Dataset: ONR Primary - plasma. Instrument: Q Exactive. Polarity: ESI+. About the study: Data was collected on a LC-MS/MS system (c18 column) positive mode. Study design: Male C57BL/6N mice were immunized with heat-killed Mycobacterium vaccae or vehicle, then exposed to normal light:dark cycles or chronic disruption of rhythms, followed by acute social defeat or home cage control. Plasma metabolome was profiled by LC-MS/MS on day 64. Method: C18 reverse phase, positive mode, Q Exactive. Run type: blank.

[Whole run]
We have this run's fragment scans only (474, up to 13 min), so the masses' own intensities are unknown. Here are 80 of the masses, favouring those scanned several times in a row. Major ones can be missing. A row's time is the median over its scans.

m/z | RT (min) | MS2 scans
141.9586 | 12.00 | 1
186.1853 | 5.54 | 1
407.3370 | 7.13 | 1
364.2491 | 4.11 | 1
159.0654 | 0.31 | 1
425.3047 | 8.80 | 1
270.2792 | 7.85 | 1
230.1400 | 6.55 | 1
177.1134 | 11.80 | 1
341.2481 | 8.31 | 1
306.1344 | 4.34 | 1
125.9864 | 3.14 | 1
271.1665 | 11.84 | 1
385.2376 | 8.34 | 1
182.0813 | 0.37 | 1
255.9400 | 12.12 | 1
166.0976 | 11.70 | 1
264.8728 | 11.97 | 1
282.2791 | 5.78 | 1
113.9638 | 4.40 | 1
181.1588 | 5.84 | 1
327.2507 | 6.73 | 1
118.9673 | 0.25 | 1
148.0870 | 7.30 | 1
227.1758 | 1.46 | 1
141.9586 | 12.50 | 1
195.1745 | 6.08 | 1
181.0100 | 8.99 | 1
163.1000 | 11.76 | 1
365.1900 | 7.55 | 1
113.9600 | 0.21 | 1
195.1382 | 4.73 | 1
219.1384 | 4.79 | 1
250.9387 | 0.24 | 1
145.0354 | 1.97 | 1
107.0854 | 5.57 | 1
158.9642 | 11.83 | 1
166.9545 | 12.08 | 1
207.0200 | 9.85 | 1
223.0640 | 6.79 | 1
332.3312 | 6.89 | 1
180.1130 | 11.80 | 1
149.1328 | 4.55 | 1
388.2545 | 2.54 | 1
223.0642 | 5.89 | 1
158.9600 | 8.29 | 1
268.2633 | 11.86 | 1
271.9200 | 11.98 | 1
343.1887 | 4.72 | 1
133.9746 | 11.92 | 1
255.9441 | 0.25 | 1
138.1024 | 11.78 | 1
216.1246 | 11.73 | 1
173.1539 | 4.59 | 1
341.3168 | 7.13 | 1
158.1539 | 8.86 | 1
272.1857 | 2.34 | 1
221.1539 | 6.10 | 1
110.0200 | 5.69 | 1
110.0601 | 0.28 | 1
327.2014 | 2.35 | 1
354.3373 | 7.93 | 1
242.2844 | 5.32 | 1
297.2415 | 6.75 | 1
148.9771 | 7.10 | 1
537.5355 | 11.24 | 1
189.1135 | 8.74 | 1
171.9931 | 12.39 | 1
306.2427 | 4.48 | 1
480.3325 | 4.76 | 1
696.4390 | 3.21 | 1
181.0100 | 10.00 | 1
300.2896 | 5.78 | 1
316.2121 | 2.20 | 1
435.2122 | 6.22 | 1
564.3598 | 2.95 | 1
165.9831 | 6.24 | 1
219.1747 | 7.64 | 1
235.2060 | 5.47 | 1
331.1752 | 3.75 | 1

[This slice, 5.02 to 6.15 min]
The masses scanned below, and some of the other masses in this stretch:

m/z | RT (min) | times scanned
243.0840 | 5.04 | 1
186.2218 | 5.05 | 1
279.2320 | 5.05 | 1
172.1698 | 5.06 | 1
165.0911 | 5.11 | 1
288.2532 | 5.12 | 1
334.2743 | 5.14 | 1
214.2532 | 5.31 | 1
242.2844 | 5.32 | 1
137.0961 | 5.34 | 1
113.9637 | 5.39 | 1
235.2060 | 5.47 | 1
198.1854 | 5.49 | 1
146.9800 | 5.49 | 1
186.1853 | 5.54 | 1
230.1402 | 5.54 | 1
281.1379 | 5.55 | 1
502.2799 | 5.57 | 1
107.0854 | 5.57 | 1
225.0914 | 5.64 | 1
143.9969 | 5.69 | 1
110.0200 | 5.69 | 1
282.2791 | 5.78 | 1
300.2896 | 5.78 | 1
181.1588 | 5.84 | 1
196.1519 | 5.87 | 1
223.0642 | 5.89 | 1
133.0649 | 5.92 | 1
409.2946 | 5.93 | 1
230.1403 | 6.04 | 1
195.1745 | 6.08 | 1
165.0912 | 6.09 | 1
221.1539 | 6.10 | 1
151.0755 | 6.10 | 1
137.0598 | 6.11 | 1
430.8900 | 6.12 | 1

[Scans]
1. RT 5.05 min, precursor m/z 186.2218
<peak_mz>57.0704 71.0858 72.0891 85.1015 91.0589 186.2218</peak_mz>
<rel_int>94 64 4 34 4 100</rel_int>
Composition C12H28N+; not identified further. Class: Organonitrogen compounds.
Peaks:
- 186.2218 C12H28N+ precursor
- 85.1015 C6H13+
- 71.0858 C5H11+
- 57.0704 C4H9+

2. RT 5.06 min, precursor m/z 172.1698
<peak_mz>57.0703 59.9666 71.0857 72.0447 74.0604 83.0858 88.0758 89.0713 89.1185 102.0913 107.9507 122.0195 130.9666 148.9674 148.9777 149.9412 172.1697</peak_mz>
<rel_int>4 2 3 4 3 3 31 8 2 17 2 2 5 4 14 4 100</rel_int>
Likely formula C10H21NO ([M+H]+, ion C10H22NO+).
Candidates for C10H21NO [M+H]+, with the chance of each:
- Decanamide, CCCCCCCCCC(N)=O (0.48)
- not listed (0.52)
Peaks:
- 172.1697 C10H22NO+ precursor
- 102.0913 C5H12NO+
- 88.0758 C4H10NO+
- 83.0858 C6H11+
- 74.0604 C3H8NO+
- 72.0447 C3H6NO+
- 71.0857 C5H11+
- 57.0703 C4H9+

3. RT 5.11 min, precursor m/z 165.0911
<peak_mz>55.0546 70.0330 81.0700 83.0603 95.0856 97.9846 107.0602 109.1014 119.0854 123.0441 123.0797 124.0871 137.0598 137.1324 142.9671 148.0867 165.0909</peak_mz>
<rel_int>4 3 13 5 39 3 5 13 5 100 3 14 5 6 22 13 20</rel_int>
Composition C10H13O2+; not identified further.
Peaks:
- 165.0909 C10H13O2+ precursor
- 137.0598 C8H9O2+
- 123.0441 C7H7O2+
- 119.0854 C9H11+
- 109.1014 C8H13+
- 95.0856 C7H11+
- 81.0700 C6H9+

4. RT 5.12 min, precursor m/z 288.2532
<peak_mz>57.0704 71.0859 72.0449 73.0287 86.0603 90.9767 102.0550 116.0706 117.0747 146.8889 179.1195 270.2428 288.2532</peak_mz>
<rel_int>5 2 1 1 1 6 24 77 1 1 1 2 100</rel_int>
Likely 2-(dodecylamino)-3-hydroxybutanoic acid, CCCCCCCCCCCCNC(C(=O)O)C(C)O or a close isomer (C16H33NO3, [M+H]+). Class: Carboxylic acids and derivatives.
Candidates for C16H33NO3 [M+H]+, with the chance of each:
- 2-(dodecylamino)-3-hydroxybutanoic acid, CCCCCCCCCCCCNC(C(=O)O)C(C)O (0.35)
- 3-[2-hydroxydodecyl(methyl)amino]propanoic acid, CCCCCCCCCCC(O)CN(C)CCC(=O)O (0.06)
- not listed (0.59)
Peaks:
- 288.2532 C16H34NO3+ precursor
- 116.0706 C5H10NO2+
- 102.0550 C4H8NO2+
- 57.0704 C4H9+

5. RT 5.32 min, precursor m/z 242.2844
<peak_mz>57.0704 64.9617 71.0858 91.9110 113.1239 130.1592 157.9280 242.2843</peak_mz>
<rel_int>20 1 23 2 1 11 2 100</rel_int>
Composition C16H36N+; not identified further. Class: Organonitrogen compounds.
Peaks:
- 242.2843 C16H36N+ precursor
- 130.1592 C8H20N+
- 71.0858 C5H11+
- 57.0704 C4H9+

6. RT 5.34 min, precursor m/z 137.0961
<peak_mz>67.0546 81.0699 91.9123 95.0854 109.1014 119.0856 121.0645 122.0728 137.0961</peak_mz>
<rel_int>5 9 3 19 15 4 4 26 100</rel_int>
Composition C9H13O+; not identified further.
Peaks:
- 137.0961 C9H13O+ precursor
- 122.0728 C8H10O+•
- 121.0645 C8H9O+
- 119.0856 C9H11+
- 109.1014 C8H13+
- 95.0854 C7H11+
- 81.0699 C6H9+
- 67.0546 C5H7+

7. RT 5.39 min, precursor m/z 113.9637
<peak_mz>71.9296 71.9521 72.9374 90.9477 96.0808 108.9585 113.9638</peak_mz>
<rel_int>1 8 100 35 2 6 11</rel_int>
Probably not a sample metabolite as such: iron adduct ion, FeC2H4NO+.

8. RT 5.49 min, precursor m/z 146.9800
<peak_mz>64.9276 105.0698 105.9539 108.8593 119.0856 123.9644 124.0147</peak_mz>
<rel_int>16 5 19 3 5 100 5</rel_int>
Reads as inorganic or metal-containing ion.

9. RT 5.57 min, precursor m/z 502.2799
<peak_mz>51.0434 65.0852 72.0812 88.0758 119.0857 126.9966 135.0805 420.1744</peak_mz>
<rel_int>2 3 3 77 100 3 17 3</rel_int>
Ranked ion formulas (unconfirmed): C28H40NO7+, score 0.76. If C28H40NO7+: fragment formulas: 135.0805 C9H11O+, 119.0857 C9H11+.

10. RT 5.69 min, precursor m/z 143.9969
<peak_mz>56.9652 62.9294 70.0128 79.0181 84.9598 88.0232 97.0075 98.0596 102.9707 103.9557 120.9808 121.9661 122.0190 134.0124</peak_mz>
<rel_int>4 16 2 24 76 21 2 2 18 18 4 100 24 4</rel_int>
Reads as inorganic or metal-containing ion.

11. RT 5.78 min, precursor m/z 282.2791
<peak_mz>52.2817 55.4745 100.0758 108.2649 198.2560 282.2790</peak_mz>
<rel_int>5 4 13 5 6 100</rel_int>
Composition C18H36NO+; not identified further. This ion alone may not settle the call.

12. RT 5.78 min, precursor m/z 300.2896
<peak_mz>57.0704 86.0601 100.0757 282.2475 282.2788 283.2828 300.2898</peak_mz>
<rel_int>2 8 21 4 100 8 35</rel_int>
A weak lead: SPB 18:1;O2, C18H37NO2, [M+H]+.
Peaks:
- 300.2898 C18H38NO2+ precursor
- 282.2788 C18H36NO+
- 100.0757 C5H10NO+
- 86.0601 C4H8NO+

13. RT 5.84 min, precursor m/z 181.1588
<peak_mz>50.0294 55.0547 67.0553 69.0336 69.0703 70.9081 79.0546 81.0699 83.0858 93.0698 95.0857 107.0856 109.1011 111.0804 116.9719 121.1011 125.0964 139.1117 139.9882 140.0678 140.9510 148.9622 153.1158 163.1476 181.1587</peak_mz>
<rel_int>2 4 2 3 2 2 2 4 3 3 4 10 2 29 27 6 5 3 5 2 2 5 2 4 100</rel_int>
Likely formula C12H20O ([M+H]+, ion C12H21O+).
Peaks:
- 181.1587 C12H21O+ precursor
- 163.1476 C12H19+
- 139.1117 C9H15O+
- 125.0964 C8H13O+
- 121.1011 C9H13+
- 111.0804 C7H11O+
- 109.1011 C8H13+
- 107.0856 C8H11+
- 95.0857 C7H11+
- 93.0698 C7H9+
- 83.0858 C6H11+
- 81.0699 C6H9+
- 79.0546 C6H7+
- 69.0703 C5H9+
- 69.0336 C4H5O+
- 55.0547 C4H7+

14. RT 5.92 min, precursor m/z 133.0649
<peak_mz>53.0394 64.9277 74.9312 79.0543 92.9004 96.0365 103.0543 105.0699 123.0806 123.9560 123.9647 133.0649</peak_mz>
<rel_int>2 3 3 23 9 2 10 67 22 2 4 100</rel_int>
Composition C9H9O+; not identified further. Class: Benzene and substituted derivatives.
Peaks:
- 133.0649 C9H9O+ precursor
- 105.0699 C8H9+
- 103.0543 C8H7+
- 79.0543 C6H7+

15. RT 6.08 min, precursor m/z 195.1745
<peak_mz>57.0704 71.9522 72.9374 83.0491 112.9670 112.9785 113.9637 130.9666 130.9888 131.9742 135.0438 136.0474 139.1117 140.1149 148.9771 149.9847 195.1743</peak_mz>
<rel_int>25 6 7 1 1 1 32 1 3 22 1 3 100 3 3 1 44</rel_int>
Likely formula C13H22O ([M+H]+, ion C13H23O+).
Peaks:
- 195.1743 C13H23O+ precursor
- 139.1117 C9H15O+
- 57.0704 C4H9+

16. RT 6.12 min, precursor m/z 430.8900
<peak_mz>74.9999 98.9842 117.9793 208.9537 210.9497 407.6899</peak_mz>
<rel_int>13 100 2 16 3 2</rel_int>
Reads as inorganic or metal-containing ion.

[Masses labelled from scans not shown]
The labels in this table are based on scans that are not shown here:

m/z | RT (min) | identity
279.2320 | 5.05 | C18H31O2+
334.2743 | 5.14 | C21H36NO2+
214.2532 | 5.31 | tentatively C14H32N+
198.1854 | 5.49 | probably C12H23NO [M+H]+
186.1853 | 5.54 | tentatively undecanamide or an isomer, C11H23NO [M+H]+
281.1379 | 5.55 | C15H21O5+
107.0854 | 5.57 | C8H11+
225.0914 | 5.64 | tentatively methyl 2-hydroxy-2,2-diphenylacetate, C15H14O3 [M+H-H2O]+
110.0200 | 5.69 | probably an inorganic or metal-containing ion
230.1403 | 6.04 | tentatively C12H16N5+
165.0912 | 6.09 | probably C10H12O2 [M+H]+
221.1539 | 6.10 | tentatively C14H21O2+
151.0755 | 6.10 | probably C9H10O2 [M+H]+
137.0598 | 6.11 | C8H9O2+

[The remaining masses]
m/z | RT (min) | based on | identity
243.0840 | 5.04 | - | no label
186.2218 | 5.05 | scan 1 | C12H28N+
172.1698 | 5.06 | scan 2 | probably C10H21NO [M+H]+
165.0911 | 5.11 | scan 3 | C10H13O2+
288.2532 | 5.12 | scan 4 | likely 2-(dodecylamino)-3-hydroxybutanoic acid or an isomer, C16H33NO3 [M+H]+
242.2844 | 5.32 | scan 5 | C16H36N+
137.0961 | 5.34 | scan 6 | C9H13O+
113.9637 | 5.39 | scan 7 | probably an iron adduct ion
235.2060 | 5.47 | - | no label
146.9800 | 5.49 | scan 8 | probably an inorganic or metal-containing ion
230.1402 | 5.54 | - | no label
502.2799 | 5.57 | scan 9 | no label
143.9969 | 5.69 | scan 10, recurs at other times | probably an inorganic or metal-containing ion (perhaps background, or a peak's tail)
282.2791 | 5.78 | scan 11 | probably C18H36NO+
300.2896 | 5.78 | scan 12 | tentatively SPB 18:1;O2, C18H37NO2 [M+H]+
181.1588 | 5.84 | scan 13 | probably C12H20O [M+H]+
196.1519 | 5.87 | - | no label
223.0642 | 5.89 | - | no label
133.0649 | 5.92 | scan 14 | C9H9O+
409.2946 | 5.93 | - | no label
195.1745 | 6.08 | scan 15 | probably C13H22O [M+H]+
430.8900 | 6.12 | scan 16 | probably an inorganic or metal-containing ion